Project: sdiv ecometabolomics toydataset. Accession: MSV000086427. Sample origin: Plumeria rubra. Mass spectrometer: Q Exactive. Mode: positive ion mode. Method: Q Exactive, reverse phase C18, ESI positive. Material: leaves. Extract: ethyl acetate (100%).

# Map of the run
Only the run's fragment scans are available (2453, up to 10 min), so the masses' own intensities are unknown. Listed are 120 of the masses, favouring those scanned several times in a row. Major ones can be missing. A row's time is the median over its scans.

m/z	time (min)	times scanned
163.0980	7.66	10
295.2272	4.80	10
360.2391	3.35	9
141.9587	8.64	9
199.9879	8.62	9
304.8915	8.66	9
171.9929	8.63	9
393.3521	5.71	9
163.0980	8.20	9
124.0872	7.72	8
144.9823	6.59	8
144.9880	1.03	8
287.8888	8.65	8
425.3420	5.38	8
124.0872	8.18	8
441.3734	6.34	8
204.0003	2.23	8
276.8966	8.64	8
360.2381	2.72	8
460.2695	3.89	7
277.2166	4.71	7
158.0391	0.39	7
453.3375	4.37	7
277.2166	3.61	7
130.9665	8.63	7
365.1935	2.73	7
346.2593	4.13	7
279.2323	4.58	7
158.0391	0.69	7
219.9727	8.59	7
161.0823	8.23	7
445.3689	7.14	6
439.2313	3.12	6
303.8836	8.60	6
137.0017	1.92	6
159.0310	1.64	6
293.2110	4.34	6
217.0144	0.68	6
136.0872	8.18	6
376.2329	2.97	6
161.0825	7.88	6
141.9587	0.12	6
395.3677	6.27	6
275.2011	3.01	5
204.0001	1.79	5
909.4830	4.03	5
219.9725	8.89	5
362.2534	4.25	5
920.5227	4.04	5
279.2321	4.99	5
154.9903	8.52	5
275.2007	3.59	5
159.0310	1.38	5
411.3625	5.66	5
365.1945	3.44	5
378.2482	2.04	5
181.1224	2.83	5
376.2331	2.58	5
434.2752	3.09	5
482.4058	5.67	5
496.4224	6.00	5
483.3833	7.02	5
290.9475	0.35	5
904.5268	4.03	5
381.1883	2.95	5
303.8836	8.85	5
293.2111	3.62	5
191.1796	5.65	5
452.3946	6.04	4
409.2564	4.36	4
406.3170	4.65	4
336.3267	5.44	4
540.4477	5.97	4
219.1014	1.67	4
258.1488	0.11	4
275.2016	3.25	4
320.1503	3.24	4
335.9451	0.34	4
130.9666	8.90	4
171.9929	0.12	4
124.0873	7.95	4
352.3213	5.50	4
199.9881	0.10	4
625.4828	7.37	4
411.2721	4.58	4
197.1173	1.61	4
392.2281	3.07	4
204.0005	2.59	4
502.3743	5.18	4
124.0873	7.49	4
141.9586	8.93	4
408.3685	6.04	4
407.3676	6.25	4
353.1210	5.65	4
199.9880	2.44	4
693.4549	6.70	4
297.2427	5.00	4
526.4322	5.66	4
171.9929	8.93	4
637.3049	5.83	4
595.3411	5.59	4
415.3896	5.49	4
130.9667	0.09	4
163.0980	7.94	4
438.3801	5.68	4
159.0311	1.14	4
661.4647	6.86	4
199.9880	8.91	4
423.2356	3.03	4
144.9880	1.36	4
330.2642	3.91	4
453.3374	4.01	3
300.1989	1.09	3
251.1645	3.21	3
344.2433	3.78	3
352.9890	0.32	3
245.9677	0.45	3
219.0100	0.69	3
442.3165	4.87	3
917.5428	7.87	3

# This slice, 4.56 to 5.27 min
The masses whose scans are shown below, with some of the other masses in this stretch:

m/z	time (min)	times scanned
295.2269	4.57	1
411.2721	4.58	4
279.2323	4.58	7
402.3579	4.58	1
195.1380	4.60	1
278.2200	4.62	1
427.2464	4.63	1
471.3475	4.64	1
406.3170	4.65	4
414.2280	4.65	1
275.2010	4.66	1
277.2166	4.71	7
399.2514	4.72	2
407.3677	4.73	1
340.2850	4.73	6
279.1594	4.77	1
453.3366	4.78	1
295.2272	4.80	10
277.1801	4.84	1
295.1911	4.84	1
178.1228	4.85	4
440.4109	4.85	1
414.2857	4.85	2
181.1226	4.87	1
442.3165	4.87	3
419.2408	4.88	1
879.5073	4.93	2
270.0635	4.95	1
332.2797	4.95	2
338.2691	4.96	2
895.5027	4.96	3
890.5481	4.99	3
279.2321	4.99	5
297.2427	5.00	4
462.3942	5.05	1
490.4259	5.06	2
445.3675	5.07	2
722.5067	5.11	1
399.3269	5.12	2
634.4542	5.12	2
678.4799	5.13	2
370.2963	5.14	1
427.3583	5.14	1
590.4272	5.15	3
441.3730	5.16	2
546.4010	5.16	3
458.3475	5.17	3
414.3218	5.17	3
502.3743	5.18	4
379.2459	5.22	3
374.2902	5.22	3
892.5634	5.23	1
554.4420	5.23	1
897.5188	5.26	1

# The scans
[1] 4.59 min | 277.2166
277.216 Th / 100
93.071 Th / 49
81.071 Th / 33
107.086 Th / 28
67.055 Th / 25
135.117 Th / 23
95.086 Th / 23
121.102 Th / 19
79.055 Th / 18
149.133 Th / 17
Ion formula C18H29O2+; adduct and structure open.
Peaks:
67.055: C5H7+
79.055: C6H7+
81.071: C6H9+
93.071: C7H9+
95.086: C7H11+
107.086: C8H11+
121.102: C9H13+
135.117: C10H15+
149.133: C11H17+
277.216: precursor

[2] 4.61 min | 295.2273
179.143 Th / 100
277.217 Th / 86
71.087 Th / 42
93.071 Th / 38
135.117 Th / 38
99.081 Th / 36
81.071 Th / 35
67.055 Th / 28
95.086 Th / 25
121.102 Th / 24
Tentative composition C18H31O3+.
Peaks:
67.055: C5H7+
71.087: C5H11+
81.071: C6H9+
93.071: C7H9+
95.086: C7H11+
99.081: C6H11O+
121.102: C9H13+
135.117: C10H15+
179.143: C12H19O+
277.217: C18H29O2+ (H2O lost)

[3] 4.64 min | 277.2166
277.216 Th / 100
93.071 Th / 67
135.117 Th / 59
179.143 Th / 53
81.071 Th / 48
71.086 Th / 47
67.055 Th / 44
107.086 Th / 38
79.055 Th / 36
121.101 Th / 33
Ion formula C18H29O2+; adduct and structure open.
Peaks:
67.055: C5H7+
71.086: C5H11+
79.055: C6H7+
81.071: C6H9+
93.071: C7H9+
107.086: C8H11+
121.101: C9H13+
135.117: C10H15+
179.143: C12H19O+ (C6H10O lost)
277.216: precursor

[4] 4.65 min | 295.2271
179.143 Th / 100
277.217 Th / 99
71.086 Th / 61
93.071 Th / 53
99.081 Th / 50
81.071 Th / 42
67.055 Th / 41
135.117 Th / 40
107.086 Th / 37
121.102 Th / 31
Ion formula C18H31O3+; adduct and structure open.
Peaks:
67.055: C5H7+
71.086: C5H11+
81.071: C6H9+
93.071: C7H9+
99.081: C6H11O+
107.086: C8H11+
121.102: C9H13+
135.117: C10H15+
179.143: C12H19O+
277.217: C18H29O2+ (H2O lost)

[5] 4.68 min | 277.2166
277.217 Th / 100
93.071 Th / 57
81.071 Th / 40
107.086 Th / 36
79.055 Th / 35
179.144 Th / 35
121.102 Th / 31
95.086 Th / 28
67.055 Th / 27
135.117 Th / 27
Ion formula C18H29O2+; adduct and structure open.
Peaks:
67.055: C5H7+
79.055: C6H7+
81.071: C6H9+
93.071: C7H9+
95.086: C7H11+
107.086: C8H11+
121.102: C9H13+
135.117: C10H15+
179.144: C12H19O+ (C6H10O lost)
277.217: precursor

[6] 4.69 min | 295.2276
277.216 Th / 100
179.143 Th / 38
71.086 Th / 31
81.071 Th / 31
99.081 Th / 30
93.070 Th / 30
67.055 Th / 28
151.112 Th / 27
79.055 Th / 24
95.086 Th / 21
Tentative composition C18H31O3+.
Peaks:
67.055: C5H7+
71.086: C5H11+
79.055: C6H7+
81.071: C6H9+
93.070: C7H9+
95.086: C7H11+
99.081: C6H11O+
151.112: C10H15O+
179.143: C12H19O+
277.216: C18H29O2+ (H2O lost)

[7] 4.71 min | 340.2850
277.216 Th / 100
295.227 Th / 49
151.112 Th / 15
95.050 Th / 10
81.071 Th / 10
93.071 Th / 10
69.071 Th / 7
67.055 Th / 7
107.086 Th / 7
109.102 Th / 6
Likely formula C20H34O3 ([M+NH4]+, ion C20H38NO3+).
Peaks:
67.055: C5H7+
69.071: C5H9+
81.071: C6H9+
93.071: C7H9+
95.050: C6H7O+
107.086: C8H11+
109.102: C8H13+
151.112: C10H15O+
277.216: C18H29O2+
295.227: C18H31O3+ (C2H7N lost)

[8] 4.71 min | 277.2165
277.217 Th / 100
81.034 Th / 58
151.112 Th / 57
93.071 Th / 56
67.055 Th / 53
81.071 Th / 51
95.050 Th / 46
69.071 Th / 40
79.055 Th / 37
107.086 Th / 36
Ion formula C18H29O2+; adduct and structure open.
Peaks:
67.055: C5H7+
69.071: C5H9+
79.055: C6H7+
81.034: C5H5O+
81.071: C6H9+
93.071: C7H9+
95.050: C6H7O+
107.086: C8H11+
151.112: C10H15O+
277.217: precursor

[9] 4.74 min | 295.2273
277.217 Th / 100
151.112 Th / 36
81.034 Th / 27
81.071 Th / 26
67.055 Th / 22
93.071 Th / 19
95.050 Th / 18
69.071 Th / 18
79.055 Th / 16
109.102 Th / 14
Ion formula C18H31O3+; adduct and structure open. Class: Fatty Acyls.
Peaks:
67.055: C5H7+
69.071: C5H9+
79.055: C6H7+
81.034: C5H5O+
81.071: C6H9+
93.071: C7H9+
95.050: C6H7O+
109.102: C8H13+
151.112: C10H15O+
277.217: C18H29O2+ (H2O lost)

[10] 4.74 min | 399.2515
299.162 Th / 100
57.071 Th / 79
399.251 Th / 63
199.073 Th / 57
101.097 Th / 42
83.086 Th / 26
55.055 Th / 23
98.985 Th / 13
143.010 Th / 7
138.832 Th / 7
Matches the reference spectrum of Tri(butoxyethyl)phosphate. Formula C18H39O7P, ion [M+H]+, structure CCCCOCCOP(=O)(OCCOCCCC)OCCOCCCC.
Peaks:
55.055: C4H7+
57.071: C4H9+
83.086: C6H11+
98.985: H4O4P+
101.097: C6H13O+
143.010: C2H8O5P+
199.073: C6H16O5P+
299.162: C12H28O6P+
399.251: precursor

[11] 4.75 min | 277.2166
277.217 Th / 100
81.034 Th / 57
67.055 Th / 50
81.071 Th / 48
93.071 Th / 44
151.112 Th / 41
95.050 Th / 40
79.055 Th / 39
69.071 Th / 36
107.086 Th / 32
Ion formula C18H29O2+; adduct and structure open.
Peaks:
67.055: C5H7+
69.071: C5H9+
79.055: C6H7+
81.034: C5H5O+
81.071: C6H9+
93.071: C7H9+
95.050: C6H7O+
107.086: C8H11+
151.112: C10H15O+
277.217: precursor

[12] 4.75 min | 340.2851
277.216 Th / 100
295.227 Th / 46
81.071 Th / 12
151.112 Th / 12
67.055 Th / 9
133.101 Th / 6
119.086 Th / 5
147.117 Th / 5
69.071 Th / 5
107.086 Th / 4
Likely formula C20H34O3 ([M+NH4]+, ion C20H38NO3+).
Peaks:
67.055: C5H7+
69.071: C5H9+
81.071: C6H9+
107.086: C8H11+
119.086: C9H11+
133.101: C10H13+
147.117: C11H15+
151.112: C10H15O+
277.216: C18H29O2+
295.227: C18H31O3+ (C2H7N lost)

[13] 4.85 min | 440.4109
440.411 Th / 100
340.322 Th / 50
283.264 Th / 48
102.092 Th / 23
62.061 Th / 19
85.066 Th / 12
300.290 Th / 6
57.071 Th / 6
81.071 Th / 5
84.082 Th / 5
Likely formula C27H53NO3 ([M+H]+, ion C27H54NO3+). Class: Fatty Acyls.
Structure candidates for C27H53NO3 [M+H]+, most likely first:
CCCCCCCCCCCCCCCC(=O)OCCN1C(C)(C)CC(O)CC1(C)C (in silico): 0.20
other: 0.80
Peaks:
57.071: C4H9+
62.061: C2H8NO+
81.071: C6H9+
84.082: C5H10N+
85.066: C5H9O+
102.092: C5H12NO+
283.264: C18H35O2+
300.290: C18H38NO2+
340.322: C21H42NO2+
440.411: precursor

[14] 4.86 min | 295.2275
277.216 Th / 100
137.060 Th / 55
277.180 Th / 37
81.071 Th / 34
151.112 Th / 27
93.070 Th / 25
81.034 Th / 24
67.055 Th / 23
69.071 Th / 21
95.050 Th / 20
Ion formula C18H31O3+; adduct and structure open.
Peaks:
67.055: C5H7+
69.071: C5H9+
81.034: C5H5O+
81.071: C6H9+
93.070: C7H9+
95.050: C6H7O+
137.060: C8H9O2+
151.112: C10H15O+
277.216: C18H29O2+ (H2O lost)

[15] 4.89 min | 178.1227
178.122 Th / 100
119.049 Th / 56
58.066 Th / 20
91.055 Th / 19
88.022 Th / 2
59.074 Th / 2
Ion formula C11H16NO+; adduct and structure open.
Structure candidates for C11H16NO [M]+, most likely first:
(3-formylphenyl)methyl-trimethylazanium, C[N+](C)(C)Cc1cccc(C=O)c1: 0.34
(2-formylphenyl)methyl-trimethylazanium, C[N+](C)(C)Cc1ccccc1C=O: 0.27
trimethyl(phenacyl)azanium, C[N+](C)(C)CC(=O)c1ccccc1: 0.16
(4-formylphenyl)methyl-trimethylazanium, C[N+](C)(C)Cc1ccc(C=O)cc1: 0.04
other: 0.19
Peaks:
58.066: C3H8N+
91.055: C7H7+ (C4H9NO lost)
119.049: C8H7O+ (C3H9N lost)
178.122: precursor

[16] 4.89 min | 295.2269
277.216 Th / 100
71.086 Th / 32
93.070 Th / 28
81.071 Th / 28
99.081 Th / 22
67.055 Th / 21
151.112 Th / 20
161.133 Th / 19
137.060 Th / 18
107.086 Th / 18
Ion formula C18H31O3+; adduct and structure open. Class: Fatty Acyls.
Peaks:
67.055: C5H7+
71.086: C5H11+
81.071: C6H9+
93.070: C7H9+
99.081: C6H11O+
107.086: C8H11+
137.060: C8H9O2+
151.112: C10H15O+
161.133: C12H17+
277.216: C18H29O2+ (H2O lost)

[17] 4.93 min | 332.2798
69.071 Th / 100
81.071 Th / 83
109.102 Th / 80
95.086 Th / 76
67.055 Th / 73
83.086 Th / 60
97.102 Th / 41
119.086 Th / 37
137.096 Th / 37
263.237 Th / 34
A weak lead: FA 18:1;O2, C18H34O4, [M+NH4]+.
Peaks:
67.055: C5H7+
69.071: C5H9+
81.071: C6H9+
83.086: C6H11+
95.086: C7H11+
97.102: C7H13+
109.102: C8H13+
119.086: C9H11+
137.096: C9H13O+

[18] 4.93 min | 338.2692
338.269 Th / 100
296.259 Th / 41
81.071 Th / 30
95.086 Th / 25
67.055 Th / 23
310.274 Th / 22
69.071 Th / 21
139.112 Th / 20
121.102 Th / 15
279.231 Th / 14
Ion formula C20H36NO3+; adduct and structure open.
Peaks:
67.055: C5H7+
69.071: C5H9+
81.071: C6H9+
95.086: C7H11+
121.102: C9H13+
139.112: C9H15O+
279.231: C18H31O2+ (C2H5NO lost)
296.259: C18H34NO2+ (C2H2O lost)
310.274: C19H36NO2+ (CO lost)
338.269: precursor

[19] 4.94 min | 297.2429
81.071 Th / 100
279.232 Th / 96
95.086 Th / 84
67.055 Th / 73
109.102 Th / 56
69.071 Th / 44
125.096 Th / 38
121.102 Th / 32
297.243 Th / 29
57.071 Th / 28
Elutes with scan 17, and the two masses fit one molecule, C18H34O4, as [M+NH4]+ there and [M+H-H2O]+ here. So this ion is probably C18H33O3+.
Peaks:
57.071: C4H9+
67.055: C5H7+
69.071: C5H9+
81.071: C6H9+
95.086: C7H11+
109.102: C8H13+
121.102: C9H13+
125.096: C8H13O+
279.232: C18H31O2+ (H2O lost)
297.243: precursor

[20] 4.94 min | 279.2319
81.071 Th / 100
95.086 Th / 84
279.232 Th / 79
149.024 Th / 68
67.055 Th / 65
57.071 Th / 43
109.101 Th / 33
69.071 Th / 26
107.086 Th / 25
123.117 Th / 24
Comes out with scan 17, and together they fit one molecule, C18H34O4, as [M+NH4]+ there and [M+H-2H2O]+ here. That would make the ion C18H31O2+.
Peaks:
57.071: C4H9+
67.055: C5H7+
69.071: C5H9+
81.071: C6H9+
95.086: C7H11+
107.086: C8H11+
109.101: C8H13+
123.117: C9H15+
279.232: precursor

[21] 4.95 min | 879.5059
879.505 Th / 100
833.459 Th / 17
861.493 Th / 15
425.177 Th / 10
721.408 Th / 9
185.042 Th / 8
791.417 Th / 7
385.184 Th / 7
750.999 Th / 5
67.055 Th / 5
Fragments with one fitting formula: 67.055 C5H7+.

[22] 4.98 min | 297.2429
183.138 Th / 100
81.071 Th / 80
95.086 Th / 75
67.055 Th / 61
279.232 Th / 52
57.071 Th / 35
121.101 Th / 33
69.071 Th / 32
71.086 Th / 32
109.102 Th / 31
Appears at about the same time as scan 17, and the two masses fit one molecule, C18H34O4, as [M+NH4]+ there and [M+H-H2O]+ here. That would make the ion C18H33O3+.
Peaks:
57.071: C4H9+
67.055: C5H7+
69.071: C5H9+
71.086: C5H11+
81.071: C6H9+
95.086: C7H11+
109.102: C8H13+
121.101: C9H13+
183.138: C11H19O2+
279.232: C18H31O2+ (H2O lost)

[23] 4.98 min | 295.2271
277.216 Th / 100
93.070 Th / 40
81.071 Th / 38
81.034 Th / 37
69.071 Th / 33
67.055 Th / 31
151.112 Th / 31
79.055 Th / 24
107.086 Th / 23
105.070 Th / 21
Ion formula C18H31O3+; adduct and structure open.
Peaks:
67.055: C5H7+
69.071: C5H9+
79.055: C6H7+
81.034: C5H5O+
81.071: C6H9+
93.070: C7H9+
105.070: C8H9+
107.086: C8H11+
151.112: C10H15O+
277.216: C18H29O2+ (H2O lost)

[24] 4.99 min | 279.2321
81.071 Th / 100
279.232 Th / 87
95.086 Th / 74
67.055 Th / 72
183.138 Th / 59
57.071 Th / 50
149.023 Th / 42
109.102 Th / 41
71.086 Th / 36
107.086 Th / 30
Elutes with scan 17, and the two masses fit one molecule, C18H34O4, as [M+NH4]+ there and [M+H-2H2O]+ here. That would make the ion C18H31O2+.
Peaks:
57.071: C4H9+
67.055: C5H7+
71.086: C5H11+
81.071: C6H9+
95.086: C7H11+
107.086: C8H11+
109.102: C8H13+
183.138: C11H19O2+ (C7H12 lost)
279.232: precursor

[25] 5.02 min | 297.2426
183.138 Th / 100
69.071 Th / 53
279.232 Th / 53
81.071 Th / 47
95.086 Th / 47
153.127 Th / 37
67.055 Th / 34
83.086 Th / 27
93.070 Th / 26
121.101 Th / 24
Elutes with scan 17, and together they fit one molecule, C18H34O4, as [M+NH4]+ there and [M+H-H2O]+ here. So this ion is probably C18H33O3+.
Peaks:
67.055: C5H7+
69.071: C5H9+
81.071: C6H9+
83.086: C6H11+
93.070: C7H9+
95.086: C7H11+
121.101: C9H13+
153.127: C10H17O+
183.138: C11H19O2+
279.232: C18H31O2+ (H2O lost)

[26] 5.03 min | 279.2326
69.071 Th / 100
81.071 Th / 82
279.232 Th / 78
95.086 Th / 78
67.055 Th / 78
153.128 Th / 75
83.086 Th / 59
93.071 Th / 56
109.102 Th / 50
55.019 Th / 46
Appears at about the same time as scan 17, and the two masses fit one molecule, C18H34O4, as [M+NH4]+ there and [M+H-2H2O]+ here. That would make the ion C18H31O2+.
Peaks:
55.019: C3H3O+
67.055: C5H7+
69.071: C5H9+
81.071: C6H9+
83.086: C6H11+
93.071: C7H9+
95.086: C7H11+
109.102: C8H13+
153.128: C10H17O+
279.232: precursor

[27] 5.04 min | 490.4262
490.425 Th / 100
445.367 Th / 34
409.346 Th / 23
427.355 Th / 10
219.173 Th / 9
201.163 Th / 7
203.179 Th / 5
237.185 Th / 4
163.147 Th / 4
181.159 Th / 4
Ion formula C31H56NO3+; adduct and structure open.
Peaks:
181.159: C12H21O+
201.163: C15H21+
203.179: C15H23+
237.185: C15H25O2+
409.346: C29H45O+
427.355: C29H47O2+
445.367: C29H49O3+ (C2H7N lost)
490.425: precursor

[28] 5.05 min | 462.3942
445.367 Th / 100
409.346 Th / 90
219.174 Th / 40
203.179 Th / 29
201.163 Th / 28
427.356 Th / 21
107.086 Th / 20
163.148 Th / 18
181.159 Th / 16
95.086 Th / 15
Ion formula C29H52NO3+; adduct and structure open.
Peaks:
95.086: C7H11+
107.086: C8H11+
163.148: C12H19+
181.159: C12H21O+
201.163: C15H21+
203.179: C15H23+
219.174: C15H23O+
409.346: C29H45O+ (2 H2O + NH3 lost)
427.356: C29H47O2+ (H2O + NH3 lost)
445.367: C29H49O3+ (NH3 lost)

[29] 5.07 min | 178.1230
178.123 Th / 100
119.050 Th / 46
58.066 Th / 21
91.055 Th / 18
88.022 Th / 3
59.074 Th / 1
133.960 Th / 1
Ion formula C11H16NO+; adduct and structure open. Class: Benzene and substituted derivatives.
Structure candidates for C11H16NO [M]+, most likely first:
(3-formylphenyl)methyl-trimethylazanium, C[N+](C)(C)Cc1cccc(C=O)c1: 0.34
(2-formylphenyl)methyl-trimethylazanium, C[N+](C)(C)Cc1ccccc1C=O: 0.27
trimethyl(phenacyl)azanium, C[N+](C)(C)CC(=O)c1ccccc1: 0.16
(4-formylphenyl)methyl-trimethylazanium, C[N+](C)(C)Cc1ccc(C=O)cc1: 0.04
other: 0.19
Peaks:
58.066: C3H8N+
91.055: C7H7+ (C4H9NO lost)
119.050: C8H7O+ (C3H9N lost)
178.123: precursor

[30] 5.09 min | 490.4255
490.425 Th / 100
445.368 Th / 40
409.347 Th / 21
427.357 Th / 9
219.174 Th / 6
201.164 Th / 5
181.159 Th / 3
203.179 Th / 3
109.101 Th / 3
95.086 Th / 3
Ion formula C31H56NO3+; adduct and structure open.
Peaks:
95.086: C7H11+
109.101: C8H13+
181.159: C12H21O+
201.164: C15H21+
203.179: C15H23+
219.174: C15H23O+
409.347: C29H45O+
427.357: C29H47O2+
445.368: C29H49O3+ (C2H7N lost)
490.425: precursor

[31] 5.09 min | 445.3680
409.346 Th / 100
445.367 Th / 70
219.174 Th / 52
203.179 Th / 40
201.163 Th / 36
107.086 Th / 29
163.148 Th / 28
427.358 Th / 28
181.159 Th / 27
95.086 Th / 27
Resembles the [M+H-H2O]+ spectrum of Panaxadiol (CC1(C)CCCC(C)(C2CCC3(C)C2C(O)CC2C4(C)CCC(O)C(C)(C)C4CCC23C)O1, m/z 443.3884); the precursor differs by +O -CH2. Ion formula C29H49O3+. The link is tentative.
Peaks:
95.086: C7H11+
107.086: C8H11+
163.148: C12H19+
201.163: C15H21+
203.179: C15H23+
219.174: C15H23O+
409.346: C29H45O+ (2 H2O lost)
427.358: C29H47O2+ (H2O lost)
445.367: precursor

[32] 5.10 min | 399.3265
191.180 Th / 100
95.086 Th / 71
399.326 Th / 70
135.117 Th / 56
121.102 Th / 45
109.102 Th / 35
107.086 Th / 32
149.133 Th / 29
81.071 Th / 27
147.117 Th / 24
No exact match. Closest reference: Obeticholic acid, CCC1C(O)C2C3CCC(C(C)CCC(=O)O)C3(C)CCC2C2(C)CCC(O)CC12 ([M+H-2H2O]+ 385.3101), shifted by +14.0157 (+CH2). Ion formula C27H43O2+. Suggests one more CH2 (methylated form or homolog). Treat the relationship as a lead only.
Peaks:
81.071: C6H9+
95.086: C7H11+
107.086: C8H11+
109.102: C8H13+
121.102: C9H13+
135.117: C10H15+
147.117: C11H15+
149.133: C11H17+
191.180: C14H23+
399.326: precursor

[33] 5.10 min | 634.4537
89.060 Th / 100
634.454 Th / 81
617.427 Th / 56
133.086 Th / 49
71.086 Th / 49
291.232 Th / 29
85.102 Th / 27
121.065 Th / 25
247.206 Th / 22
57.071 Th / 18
Putatively Nonoxynol-9 (C33H60O10, [M+NH4]+): CCCCCCCCCc1ccc(OCCOCCOCCOCCOCCOCCOCCOCCOCCO)cc1.
Peaks:
57.071: C4H9+
71.086: C5H11+
85.102: C6H13+
89.060: C4H9O2+
121.065: C8H9O+
133.086: C6H13O3+
247.206: C17H27O+
291.232: C19H31O2+
617.427: C33H61O10+ (NH3 lost)
634.454: precursor

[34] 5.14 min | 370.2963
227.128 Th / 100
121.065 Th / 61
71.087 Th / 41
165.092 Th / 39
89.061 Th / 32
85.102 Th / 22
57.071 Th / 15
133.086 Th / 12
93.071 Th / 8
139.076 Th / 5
Likely formula C21H36O4 ([M+NH4]+, ion C21H40NO4+).
Structure candidates for C21H36O4 [M+NH4]+, most likely first:
CCCCCCC(C)(C)c1ccc(OCCOCCOCCO)cc1: 0.29
other: 0.71
Peaks:
57.071: C4H9+
71.087: C5H11+
85.102: C6H13+
93.071: C7H9+
121.065: C8H9O+
139.076: C8H11O2+
165.092: C10H13O2+
227.128: C12H19O4+

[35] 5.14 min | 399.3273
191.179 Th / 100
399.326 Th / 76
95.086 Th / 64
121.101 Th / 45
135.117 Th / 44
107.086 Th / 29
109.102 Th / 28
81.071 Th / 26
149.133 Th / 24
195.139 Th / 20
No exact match. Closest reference: Obeticholic acid, CCC1C(O)C2C3CCC(C(C)CCC(=O)O)C3(C)CCC2C2(C)CCC(O)CC12 ([M+H-2H2O]+ 385.3101), shifted by +14.0157 (+CH2). That gives C27H43O2+. Likely change: one more CH2 (methylated form or homolog). The link is tentative.
Peaks:
81.071: C6H9+
95.086: C7H11+
107.086: C8H11+
109.102: C8H13+
121.101: C9H13+
135.117: C10H15+
149.133: C11H17+
191.179: C14H23+
195.139: C12H19O2+
399.326: precursor

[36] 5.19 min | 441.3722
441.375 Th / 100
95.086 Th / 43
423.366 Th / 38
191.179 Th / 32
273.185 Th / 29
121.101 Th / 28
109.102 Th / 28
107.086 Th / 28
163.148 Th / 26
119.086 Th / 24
Ion formula C30H49O2+; adduct and structure open. Class: Prenol lipids.
Peaks:
95.086: C7H11+
107.086: C8H11+
109.102: C8H13+
119.086: C9H11+
121.101: C9H13+
163.148: C12H19+
191.179: C14H23+
273.185: C18H25O2+
423.366: C30H47O+ (H2O lost)
441.375: precursor

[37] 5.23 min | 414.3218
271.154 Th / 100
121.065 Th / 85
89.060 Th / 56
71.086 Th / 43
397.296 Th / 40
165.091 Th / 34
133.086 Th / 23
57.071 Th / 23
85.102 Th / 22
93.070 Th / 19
Ion formula C23H44NO5+; adduct and structure open.
Peaks:
57.071: C4H9+
71.086: C5H11+
85.102: C6H13+
93.070: C7H9+
121.065: C8H9O+
165.091: C10H13O2+
271.154: C14H23O5+
397.296: C23H41O5+ (NH3 lost)

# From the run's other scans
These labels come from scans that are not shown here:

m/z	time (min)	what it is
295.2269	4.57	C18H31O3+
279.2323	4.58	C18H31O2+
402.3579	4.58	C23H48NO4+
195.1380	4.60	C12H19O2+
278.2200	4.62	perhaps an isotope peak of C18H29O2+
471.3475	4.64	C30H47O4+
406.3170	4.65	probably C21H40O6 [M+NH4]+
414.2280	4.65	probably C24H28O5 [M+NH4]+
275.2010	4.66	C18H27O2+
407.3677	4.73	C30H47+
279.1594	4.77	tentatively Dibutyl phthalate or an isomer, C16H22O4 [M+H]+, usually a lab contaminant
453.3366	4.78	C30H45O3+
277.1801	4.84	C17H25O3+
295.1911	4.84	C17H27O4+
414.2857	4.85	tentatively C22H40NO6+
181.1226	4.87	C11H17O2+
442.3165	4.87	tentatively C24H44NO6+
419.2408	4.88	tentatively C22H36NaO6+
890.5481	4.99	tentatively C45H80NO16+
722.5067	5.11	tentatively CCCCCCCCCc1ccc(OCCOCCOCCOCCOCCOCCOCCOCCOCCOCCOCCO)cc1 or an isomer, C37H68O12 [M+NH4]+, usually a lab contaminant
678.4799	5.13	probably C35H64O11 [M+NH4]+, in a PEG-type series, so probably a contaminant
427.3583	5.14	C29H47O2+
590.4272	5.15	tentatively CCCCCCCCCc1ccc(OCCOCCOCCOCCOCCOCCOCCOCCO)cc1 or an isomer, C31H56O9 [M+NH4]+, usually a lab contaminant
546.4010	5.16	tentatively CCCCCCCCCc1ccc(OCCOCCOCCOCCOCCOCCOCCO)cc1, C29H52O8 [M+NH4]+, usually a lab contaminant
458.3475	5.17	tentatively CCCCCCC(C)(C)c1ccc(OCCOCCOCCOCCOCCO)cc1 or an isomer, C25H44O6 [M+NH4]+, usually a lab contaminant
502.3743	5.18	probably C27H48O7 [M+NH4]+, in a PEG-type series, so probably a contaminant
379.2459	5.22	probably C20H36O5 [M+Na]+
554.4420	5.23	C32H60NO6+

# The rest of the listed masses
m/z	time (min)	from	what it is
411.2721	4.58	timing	probably [M+Na]+ of the molecule that gives 406.3170 (C21H40O6)
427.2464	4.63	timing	probably [M+K]+ of the molecule that gives 406.3170 (C21H40O6)
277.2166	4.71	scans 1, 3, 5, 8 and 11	C18H29O2+
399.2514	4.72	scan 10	putatively Tri(butoxyethyl)phosphate, C18H39O7P [M+H]+, usually a lab contaminant
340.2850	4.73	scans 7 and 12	probably C20H34O3 [M+NH4]+
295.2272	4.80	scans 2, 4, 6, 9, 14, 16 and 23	tentatively C18H31O3+
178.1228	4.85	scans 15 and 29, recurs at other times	C11H16NO+ (perhaps background, or a peak's tail)
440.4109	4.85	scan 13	probably C27H53NO3 [M+H]+
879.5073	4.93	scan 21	unknown
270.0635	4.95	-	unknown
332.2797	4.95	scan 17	tentatively FA 18:1;O2, C18H34O4 [M+NH4]+
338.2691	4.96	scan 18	C20H36NO3+
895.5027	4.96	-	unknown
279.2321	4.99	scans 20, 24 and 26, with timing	probably [M+H-2H2O]+ of the molecule that gives 332.2797 (tentatively FA 18:1;O2)
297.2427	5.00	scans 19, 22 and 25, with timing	probably [M+H-H2O]+ of the molecule that gives 332.2797 (tentatively FA 18:1;O2)
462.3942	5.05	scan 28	C29H52NO3+
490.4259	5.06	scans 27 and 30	C31H56NO3+
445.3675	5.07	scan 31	C29H49O3+
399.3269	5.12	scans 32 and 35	C27H43O2+
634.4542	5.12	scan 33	putatively Nonoxynol-9, C33H60O10 [M+NH4]+, usually a lab contaminant
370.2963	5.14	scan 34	probably C21H36O4 [M+NH4]+, in a PEG-type series, so probably a contaminant
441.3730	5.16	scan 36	C30H49O2+
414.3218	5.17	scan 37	C23H44NO5+, in a PEG-type series, so probably a contaminant
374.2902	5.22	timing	probably [M+NH4]+ of the molecule that gives 379.2459 (C20H36O5)
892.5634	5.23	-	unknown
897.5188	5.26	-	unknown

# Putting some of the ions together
- At 4.65 min, 3 masses probably come from one molecule, C21H40O6: 406.3170 [M+NH4]+, 411.2721 [M+Na]+ and 427.2464 [M+K]+.
- At 4.95 min, 3 masses probably come from one molecule, tentatively FA 18:1;O2 (C18H34O4): 332.2797 [M+NH4]+, 297.2427 [M+H-H2O]+ and 279.2321 [M+H-2H2O]+.
- At 5.22 min, 2 masses probably come from one molecule, C20H36O5: 379.2459 [M+Na]+ and 374.2902 [M+NH4]+.